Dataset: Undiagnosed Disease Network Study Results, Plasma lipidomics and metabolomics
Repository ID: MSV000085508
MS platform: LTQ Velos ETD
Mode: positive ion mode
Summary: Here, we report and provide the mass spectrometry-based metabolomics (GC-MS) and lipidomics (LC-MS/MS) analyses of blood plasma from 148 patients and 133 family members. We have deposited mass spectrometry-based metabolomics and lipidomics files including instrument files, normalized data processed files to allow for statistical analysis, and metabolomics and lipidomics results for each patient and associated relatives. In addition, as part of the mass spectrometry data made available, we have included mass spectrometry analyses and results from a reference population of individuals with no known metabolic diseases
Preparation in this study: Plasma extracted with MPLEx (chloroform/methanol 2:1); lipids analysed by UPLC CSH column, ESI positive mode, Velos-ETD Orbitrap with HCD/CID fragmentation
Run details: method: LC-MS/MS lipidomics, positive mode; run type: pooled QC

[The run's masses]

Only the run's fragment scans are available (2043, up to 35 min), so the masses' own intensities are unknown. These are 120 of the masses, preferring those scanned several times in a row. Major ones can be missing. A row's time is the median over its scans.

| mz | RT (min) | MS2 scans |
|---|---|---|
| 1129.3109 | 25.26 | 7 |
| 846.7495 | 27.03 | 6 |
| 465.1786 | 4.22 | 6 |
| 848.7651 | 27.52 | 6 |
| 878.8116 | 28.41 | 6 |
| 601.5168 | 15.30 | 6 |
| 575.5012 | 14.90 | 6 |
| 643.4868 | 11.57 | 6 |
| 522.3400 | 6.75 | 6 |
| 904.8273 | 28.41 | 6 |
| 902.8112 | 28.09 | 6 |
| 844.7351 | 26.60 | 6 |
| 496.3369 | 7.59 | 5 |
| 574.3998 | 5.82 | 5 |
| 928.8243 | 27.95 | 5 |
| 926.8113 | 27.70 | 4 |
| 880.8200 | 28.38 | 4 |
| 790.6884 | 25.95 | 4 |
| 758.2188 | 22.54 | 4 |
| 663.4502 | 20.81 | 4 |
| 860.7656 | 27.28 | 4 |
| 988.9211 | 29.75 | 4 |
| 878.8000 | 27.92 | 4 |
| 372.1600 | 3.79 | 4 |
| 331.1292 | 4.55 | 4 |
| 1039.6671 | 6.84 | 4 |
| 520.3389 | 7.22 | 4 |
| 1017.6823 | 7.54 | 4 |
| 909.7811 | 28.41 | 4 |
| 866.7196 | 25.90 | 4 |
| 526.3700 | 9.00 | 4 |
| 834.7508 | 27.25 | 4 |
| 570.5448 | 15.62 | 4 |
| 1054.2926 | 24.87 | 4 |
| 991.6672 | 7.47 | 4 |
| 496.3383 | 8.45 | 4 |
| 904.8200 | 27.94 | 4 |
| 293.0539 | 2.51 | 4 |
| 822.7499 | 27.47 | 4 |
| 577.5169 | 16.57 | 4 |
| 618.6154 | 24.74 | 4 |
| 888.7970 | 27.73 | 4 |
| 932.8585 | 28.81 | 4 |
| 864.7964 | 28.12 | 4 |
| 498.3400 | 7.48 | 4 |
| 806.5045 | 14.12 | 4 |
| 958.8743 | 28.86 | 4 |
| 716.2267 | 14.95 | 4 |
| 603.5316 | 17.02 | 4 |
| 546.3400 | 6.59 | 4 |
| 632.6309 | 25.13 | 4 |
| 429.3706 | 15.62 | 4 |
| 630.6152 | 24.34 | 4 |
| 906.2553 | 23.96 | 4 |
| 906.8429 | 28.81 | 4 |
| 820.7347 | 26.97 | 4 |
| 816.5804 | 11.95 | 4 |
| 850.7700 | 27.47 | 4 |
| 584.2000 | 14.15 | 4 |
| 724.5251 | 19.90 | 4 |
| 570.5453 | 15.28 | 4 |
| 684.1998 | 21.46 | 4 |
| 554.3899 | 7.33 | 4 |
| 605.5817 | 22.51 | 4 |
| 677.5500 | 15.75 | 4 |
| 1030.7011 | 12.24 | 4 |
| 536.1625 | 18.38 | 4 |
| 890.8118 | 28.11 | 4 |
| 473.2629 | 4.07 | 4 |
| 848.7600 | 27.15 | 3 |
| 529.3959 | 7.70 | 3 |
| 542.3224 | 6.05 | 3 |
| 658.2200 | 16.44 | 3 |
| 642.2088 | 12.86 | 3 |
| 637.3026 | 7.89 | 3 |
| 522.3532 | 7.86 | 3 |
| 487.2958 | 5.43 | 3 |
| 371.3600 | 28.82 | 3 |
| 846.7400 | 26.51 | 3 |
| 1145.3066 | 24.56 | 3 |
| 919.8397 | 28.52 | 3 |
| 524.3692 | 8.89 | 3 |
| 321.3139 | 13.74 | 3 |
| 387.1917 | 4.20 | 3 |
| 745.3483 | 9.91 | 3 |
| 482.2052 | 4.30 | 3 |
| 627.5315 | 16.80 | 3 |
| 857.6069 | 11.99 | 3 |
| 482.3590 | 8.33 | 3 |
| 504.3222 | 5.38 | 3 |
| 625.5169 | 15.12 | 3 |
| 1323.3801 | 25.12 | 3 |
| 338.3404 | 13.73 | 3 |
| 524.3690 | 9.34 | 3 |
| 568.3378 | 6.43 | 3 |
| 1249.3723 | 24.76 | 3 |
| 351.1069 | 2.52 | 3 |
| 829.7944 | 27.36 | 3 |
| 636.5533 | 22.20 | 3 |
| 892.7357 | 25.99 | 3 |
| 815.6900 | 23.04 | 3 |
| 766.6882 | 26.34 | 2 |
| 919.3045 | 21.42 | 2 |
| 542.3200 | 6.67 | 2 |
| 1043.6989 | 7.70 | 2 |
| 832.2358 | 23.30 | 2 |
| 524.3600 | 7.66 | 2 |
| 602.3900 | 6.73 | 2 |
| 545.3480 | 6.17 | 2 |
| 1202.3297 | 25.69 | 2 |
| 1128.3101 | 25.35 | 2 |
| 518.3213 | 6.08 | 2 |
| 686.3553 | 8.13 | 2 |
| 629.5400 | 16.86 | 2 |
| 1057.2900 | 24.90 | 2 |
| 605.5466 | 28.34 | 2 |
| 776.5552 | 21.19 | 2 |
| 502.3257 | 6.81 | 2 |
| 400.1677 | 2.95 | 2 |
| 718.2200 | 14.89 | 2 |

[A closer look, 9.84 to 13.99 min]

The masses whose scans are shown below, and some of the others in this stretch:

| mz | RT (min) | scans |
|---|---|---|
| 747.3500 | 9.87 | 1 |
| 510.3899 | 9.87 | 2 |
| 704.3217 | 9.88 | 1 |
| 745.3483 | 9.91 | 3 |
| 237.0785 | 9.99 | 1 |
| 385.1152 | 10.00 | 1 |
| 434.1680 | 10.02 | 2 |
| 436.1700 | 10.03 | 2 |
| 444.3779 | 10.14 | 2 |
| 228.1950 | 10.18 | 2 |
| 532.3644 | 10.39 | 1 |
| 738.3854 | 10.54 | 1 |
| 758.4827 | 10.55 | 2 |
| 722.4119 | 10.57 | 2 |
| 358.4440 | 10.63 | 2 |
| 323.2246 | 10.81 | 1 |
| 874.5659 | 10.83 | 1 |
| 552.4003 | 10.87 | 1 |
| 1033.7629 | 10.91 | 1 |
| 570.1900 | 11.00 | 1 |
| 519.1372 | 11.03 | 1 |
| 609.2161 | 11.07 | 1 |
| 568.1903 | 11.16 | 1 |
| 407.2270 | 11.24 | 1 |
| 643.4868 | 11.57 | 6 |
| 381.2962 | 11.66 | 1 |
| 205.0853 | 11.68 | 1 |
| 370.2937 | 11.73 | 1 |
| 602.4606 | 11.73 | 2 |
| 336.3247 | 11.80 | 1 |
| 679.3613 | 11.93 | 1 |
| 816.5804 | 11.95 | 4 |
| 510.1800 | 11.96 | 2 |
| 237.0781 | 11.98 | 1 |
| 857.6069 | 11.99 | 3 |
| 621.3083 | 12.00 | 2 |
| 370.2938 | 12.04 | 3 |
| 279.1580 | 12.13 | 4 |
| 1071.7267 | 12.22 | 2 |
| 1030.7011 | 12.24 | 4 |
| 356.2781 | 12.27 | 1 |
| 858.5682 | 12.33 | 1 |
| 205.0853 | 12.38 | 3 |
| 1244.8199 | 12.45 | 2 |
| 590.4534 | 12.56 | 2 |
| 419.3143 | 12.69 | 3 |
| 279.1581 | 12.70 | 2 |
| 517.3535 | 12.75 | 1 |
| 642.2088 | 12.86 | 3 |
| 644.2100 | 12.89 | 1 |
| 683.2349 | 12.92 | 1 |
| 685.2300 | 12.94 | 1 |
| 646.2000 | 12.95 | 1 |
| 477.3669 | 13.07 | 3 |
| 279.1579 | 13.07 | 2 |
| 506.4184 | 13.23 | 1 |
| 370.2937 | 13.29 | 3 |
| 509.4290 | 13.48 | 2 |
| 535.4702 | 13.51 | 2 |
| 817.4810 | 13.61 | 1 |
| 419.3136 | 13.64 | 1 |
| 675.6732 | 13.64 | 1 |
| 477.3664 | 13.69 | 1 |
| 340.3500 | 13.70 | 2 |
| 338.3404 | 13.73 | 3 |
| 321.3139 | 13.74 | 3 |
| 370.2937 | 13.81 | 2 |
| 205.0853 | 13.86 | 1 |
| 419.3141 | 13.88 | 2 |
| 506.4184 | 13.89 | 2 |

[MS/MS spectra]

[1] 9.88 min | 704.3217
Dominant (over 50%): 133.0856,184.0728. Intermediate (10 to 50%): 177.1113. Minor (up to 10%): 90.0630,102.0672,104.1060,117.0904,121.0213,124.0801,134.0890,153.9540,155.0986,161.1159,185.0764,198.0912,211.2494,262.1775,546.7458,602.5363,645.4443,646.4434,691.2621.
Unassigned.

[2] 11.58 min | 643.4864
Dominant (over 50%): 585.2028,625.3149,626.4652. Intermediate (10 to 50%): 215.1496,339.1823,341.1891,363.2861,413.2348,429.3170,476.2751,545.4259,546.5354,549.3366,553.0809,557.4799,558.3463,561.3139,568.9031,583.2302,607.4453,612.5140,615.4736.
Tentative composition C35H67N2O8+. Another ion of the same compound would help confirm this.

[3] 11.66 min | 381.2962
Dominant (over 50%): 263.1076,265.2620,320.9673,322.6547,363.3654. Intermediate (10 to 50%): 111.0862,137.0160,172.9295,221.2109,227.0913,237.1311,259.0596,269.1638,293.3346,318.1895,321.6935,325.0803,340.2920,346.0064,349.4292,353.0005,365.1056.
Tentative composition C21H42NaO4+. Another ion of the same compound would help confirm this.

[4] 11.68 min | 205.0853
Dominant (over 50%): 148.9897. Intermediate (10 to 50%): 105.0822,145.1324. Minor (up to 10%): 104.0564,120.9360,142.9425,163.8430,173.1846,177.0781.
Tentative composition C12H13O3+. A better scan would help confirm this. Some main peaks are unassigned, so the spectrum may be mixed.

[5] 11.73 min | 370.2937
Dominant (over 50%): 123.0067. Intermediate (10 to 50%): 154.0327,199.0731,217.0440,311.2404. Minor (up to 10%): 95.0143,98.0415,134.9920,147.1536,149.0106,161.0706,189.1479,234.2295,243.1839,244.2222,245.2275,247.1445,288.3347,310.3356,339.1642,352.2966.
Tentative composition C21H40NO4+. A better scan would help confirm this.

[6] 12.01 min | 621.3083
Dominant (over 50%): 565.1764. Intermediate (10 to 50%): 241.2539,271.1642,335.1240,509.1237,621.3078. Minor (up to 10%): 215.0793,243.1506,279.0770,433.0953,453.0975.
Ion formula C33H51O7P2+; adduct and structure open. A better scan would help confirm this. Some main peaks are unassigned, so the spectrum may be mixed.

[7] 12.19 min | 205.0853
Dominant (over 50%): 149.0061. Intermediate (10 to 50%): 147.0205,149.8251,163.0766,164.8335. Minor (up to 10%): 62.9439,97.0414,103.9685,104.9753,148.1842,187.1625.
Tentative composition C12H13O3+. A better scan would help confirm this. Some main peaks are unassigned, so the spectrum may be mixed.

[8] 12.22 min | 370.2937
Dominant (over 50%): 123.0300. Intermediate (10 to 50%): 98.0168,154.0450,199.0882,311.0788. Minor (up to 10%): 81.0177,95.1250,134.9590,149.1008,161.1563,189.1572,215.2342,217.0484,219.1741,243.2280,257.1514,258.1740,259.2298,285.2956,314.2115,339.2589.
Tentative composition C21H40NO4+. A better scan would help confirm this.

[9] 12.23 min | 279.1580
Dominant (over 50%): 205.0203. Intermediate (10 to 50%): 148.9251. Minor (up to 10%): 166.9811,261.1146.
Ion formula C16H23O4+; adduct and structure open. A better scan would help confirm this. Some main peaks are unassigned, so the spectrum may be mixed.

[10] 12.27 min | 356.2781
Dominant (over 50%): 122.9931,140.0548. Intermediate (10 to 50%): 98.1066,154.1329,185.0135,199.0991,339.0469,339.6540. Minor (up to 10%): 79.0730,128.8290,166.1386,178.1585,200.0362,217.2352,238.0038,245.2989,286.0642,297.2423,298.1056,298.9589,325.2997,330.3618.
Tentative composition C20H38NO4+. A better scan would help confirm this. Some main peaks are unassigned, so the spectrum may be mixed.

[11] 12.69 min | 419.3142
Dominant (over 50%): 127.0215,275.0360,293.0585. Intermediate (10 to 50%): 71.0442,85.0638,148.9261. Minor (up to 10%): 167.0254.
Tentative composition C26H43O4+. A better scan would help confirm this. Some main peaks are unassigned, so the spectrum may be mixed.

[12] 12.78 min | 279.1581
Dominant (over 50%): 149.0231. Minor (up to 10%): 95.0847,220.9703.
Likely formula C16H22O4 ([M+H]+, ion C16H23O4+). (p = 0.95). Class: Benzene and substituted derivatives.
Peaks: 149.0231: C8H5O3+

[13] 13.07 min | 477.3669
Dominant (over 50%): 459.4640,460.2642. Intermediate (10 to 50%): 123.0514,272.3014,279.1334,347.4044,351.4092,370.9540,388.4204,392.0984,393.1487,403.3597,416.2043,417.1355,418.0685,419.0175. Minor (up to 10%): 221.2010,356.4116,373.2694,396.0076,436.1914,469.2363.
Tentative composition C28H49N2O4+. A better scan would help confirm this. Some main peaks are unassigned, so the spectrum may be mixed.

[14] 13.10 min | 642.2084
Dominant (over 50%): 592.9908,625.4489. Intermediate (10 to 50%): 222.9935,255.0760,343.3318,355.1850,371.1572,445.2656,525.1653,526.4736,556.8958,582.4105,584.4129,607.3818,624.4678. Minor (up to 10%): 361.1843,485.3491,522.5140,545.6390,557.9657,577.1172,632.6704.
Likely siloxane background ion. A better scan would help confirm this. (p = 0.93)

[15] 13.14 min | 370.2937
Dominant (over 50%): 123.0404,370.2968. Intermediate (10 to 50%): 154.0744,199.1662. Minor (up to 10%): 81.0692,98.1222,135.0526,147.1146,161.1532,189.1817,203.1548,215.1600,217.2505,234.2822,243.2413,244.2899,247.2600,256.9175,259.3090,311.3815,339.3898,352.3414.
Fragments with one fitting formula: 161.1532 C9H21O2+, 81.0692 C6H9+.

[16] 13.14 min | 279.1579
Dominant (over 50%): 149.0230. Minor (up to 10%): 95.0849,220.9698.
Likely formula C16H22O4 ([M+H]+, ion C16H23O4+). (p = 0.95). Class: Benzene and substituted derivatives.
Peaks: 149.0230: C8H5O3+

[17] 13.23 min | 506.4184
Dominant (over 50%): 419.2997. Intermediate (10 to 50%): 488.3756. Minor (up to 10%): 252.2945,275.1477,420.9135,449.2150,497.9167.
Tentative formulas, best first: C31H56NO4+, score 0.08.

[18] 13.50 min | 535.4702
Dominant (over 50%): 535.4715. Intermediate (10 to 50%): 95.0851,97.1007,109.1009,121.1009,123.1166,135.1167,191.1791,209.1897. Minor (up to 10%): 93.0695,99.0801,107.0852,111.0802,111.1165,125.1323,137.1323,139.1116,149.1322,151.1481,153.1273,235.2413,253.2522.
Tentative composition C34H63O4+.
Peaks: 93.0695: C7H9+ | 95.0851: C7H11+ | 97.1007: C7H13+ | 99.0801: C6H11O+ | 107.0852: C8H11+ | 109.1009: C8H13+ | 111.0802: C7H11O+ | 111.1165: C8H15+ | 121.1009: C9H13+ | 123.1166: C9H15+ | 135.1167: C10H15+ | 137.1323: C10H17+ | 139.1116: C9H15O+ | 149.1322: C11H17+ | 151.1481: C11H19+ | 153.1273: C10H17O+ | 191.1791: C14H23+ | 209.1897: C14H25O+ | 235.2413: C17H31+ | 253.2522: C17H33O+ | 535.4715: precursor

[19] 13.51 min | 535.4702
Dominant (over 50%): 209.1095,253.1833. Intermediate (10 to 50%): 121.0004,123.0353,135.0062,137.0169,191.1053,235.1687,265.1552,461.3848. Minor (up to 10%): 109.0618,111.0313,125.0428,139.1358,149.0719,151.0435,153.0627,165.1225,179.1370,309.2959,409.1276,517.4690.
Ion formula C34H63O4+; adduct and structure open. A better scan would help confirm this. Some main peaks are unassigned, so the spectrum may be mixed.

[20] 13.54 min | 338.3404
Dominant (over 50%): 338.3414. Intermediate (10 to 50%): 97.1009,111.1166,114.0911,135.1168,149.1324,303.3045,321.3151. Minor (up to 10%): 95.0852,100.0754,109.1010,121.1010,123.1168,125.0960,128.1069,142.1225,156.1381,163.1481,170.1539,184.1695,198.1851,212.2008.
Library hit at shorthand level: FA 22:1 amide | C22H43NO | [M+H]+. The chain is known only by its carbons and double bonds. Belongs to fatty acid amide.
Peaks: 97.1009: C7H13+ | 109.1010: C8H13+ | 111.1166: C8H15+ | 114.0911: C6H12NO+ | 121.1010: C9H13+ | 123.1168: C9H15+ | 128.1069: C7H14NO+ | 135.1168: C10H15+ | 142.1225: C8H16NO+ | 149.1324: C11H17+ | 156.1381: C9H18NO+ | 163.1481: C12H19+ | 170.1539: C10H20NO+ | 184.1695: C11H22NO+ | 198.1851: C12H24NO+ | 212.2008: C13H26NO+ | 303.3045: C22H39+ | 321.3151: C22H41O+ | 338.3414: precursor

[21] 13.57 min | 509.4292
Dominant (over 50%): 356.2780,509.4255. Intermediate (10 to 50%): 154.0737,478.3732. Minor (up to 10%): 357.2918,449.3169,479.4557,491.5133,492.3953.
Tentative formulas, best first: C30H57N2O4+, score 0.42.

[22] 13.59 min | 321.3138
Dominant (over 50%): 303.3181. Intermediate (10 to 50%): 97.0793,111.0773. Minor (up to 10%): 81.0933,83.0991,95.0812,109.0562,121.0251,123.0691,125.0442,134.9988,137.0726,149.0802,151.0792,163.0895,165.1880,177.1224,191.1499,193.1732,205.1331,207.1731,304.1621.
Appears at about the same time as scan 20, and together they fit one molecule, C22H43NO, as [M+H]+ there and [M+H-NH3]+ here. That would make the ion C22H41O+.

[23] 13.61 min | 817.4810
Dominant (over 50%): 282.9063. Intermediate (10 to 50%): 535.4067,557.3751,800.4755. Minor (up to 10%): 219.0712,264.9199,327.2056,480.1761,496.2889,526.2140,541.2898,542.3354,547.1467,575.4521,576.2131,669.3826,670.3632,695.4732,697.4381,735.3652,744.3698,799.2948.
Ion formula C40H75NaO13P+; adduct and structure open. A better scan would help confirm this. Some main peaks are unassigned, so the spectrum may be mixed.

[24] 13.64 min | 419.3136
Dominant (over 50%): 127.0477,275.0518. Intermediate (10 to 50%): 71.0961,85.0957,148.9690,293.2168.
Ion formula C26H43O4+; adduct and structure open. A better scan would help confirm this. Some main peaks are unassigned, so the spectrum may be mixed.

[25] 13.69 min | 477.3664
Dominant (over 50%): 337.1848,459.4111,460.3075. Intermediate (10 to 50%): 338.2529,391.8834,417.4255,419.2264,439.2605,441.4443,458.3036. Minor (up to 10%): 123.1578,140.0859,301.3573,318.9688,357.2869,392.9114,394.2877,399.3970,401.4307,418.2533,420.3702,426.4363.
Tentative composition C28H49N2O4+. A better scan would help confirm this. Some main peaks are unassigned, so the spectrum may be mixed.

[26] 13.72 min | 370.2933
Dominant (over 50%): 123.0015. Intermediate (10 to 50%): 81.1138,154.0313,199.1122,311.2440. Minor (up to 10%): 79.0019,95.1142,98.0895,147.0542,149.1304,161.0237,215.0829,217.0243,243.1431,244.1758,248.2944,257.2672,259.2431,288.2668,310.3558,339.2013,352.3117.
Tentative composition C21H40NO4+. Some main peaks are unassigned, so the spectrum may be mixed.

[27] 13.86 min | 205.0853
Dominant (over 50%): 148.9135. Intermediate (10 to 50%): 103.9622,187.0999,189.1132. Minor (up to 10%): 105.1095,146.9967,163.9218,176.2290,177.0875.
Ion formula C12H13O3+; adduct and structure open. A better scan would help confirm this. Some main peaks are unassigned, so the spectrum may be mixed.

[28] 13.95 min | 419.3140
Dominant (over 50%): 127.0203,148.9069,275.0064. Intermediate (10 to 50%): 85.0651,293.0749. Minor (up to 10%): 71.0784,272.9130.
Ion formula C26H43O4+; adduct and structure open. A better scan would help confirm this. Some main peaks are unassigned, so the spectrum may be mixed.

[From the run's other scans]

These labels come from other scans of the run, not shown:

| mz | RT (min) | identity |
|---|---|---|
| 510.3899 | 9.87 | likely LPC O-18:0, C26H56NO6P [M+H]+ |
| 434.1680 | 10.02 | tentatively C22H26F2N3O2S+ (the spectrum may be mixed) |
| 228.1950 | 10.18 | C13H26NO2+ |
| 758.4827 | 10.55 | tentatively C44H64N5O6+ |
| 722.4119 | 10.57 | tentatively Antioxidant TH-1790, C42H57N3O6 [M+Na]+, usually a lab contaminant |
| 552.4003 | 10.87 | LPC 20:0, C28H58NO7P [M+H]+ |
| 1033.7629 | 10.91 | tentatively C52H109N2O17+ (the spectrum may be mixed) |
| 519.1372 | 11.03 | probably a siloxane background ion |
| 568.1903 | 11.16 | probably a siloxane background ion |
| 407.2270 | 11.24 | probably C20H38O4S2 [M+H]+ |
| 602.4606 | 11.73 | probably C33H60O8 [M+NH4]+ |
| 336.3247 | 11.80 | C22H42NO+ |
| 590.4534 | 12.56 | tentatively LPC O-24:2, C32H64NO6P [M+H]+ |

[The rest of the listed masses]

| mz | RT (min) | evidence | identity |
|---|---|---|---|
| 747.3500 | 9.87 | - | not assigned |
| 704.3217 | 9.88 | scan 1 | not assigned |
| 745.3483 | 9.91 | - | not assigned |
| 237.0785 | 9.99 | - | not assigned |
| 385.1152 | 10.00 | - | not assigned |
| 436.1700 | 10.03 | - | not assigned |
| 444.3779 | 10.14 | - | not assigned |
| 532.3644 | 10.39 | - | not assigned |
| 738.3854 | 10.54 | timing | probably [M+K]+ of the molecule that gives 722.4119 (tentatively Antioxidant TH-1790), usually a lab contaminant |
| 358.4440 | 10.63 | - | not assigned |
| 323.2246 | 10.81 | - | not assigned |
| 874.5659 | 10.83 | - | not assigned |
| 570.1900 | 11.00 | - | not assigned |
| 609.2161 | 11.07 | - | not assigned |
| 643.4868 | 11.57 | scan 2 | tentatively C35H67N2O8+ |
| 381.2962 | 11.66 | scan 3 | tentatively C21H42NaO4+ |
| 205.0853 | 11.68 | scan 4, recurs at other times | tentatively C12H13O3+ (the spectrum may be mixed) (perhaps background, or a peak's tail) |
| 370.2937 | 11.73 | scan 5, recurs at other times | tentatively C21H40NO4+ (perhaps background, or a peak's tail) |
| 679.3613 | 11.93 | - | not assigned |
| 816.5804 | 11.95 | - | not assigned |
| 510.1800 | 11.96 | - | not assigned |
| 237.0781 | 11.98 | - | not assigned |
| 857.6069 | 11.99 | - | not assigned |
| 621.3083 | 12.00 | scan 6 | probably C33H51O7P2+ (the spectrum may be mixed) |
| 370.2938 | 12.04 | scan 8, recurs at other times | tentatively C21H40NO4+ (perhaps background, or a peak's tail) |
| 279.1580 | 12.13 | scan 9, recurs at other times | probably C16H23O4+ (the spectrum may be mixed) (perhaps background, or a peak's tail) |
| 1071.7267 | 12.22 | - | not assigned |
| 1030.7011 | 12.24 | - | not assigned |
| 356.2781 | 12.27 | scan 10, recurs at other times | tentatively C20H38NO4+ (the spectrum may be mixed) (perhaps background, or a peak's tail) |
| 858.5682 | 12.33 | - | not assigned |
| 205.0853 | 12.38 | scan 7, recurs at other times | tentatively C12H13O3+ (the spectrum may be mixed) (perhaps background, or a peak's tail) |
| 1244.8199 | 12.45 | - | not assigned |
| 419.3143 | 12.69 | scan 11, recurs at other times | tentatively C26H43O4+ (the spectrum may be mixed) (perhaps background, or a peak's tail) |
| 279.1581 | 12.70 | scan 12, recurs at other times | probably C16H22O4 [M+H]+ (perhaps background, or a peak's tail) |
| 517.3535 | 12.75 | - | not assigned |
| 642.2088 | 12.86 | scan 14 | probably a siloxane background ion |
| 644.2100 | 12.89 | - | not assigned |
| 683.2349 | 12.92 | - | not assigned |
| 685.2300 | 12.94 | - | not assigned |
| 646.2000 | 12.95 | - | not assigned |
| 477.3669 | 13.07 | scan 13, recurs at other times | tentatively C28H49N2O4+ (the spectrum may be mixed) (perhaps background, or a peak's tail) |
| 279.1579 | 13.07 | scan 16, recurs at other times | probably C16H22O4 [M+H]+ (perhaps background, or a peak's tail) |
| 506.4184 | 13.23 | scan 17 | not assigned |
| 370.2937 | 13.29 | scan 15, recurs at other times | not assigned (perhaps background, or a peak's tail) |
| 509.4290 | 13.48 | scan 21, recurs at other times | not assigned (perhaps background, or a peak's tail) |
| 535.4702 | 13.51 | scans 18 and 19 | tentatively C34H63O4+ |
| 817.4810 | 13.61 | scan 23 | probably C40H75NaO13P+ (the spectrum may be mixed) |
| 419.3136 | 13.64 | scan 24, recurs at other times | probably C26H43O4+ (the spectrum may be mixed) (perhaps background, or a peak's tail) |
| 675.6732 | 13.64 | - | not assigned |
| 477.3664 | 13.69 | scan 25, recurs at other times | tentatively C28H49N2O4+ (the spectrum may be mixed) (perhaps background, or a peak's tail) |
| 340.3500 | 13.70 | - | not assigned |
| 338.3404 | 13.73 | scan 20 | putatively FA 22:1 amide, C22H43NO [M+H]+, usually a lab contaminant |
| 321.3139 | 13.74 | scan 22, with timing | probably [M+H-NH3]+ of the molecule that gives 338.3404 (putatively FA 22:1 amide), usually a lab contaminant |
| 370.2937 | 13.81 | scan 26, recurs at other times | tentatively C21H40NO4+ (the spectrum may be mixed) (perhaps background, or a peak's tail) |
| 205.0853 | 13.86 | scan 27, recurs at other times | probably C12H13O3+ (the spectrum may be mixed) (perhaps background, or a peak's tail) |
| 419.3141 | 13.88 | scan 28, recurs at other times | probably C26H43O4+ (the spectrum may be mixed) (perhaps background, or a peak's tail) |
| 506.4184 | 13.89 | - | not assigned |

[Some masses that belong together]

- At 10.57 min, 2 masses probably come from one molecule, tentatively Antioxidant TH-1790 (C42H57N3O6), usually a lab contaminant: 722.4119 [M+Na]+ and 738.3854 [M+K]+.
- At 13.73 min, 2 masses probably come from one molecule, putatively FA 22:1 amide (C22H43NO), usually a lab contaminant: 338.3404 [M+H]+ and 321.3139 [M+H-NH3]+.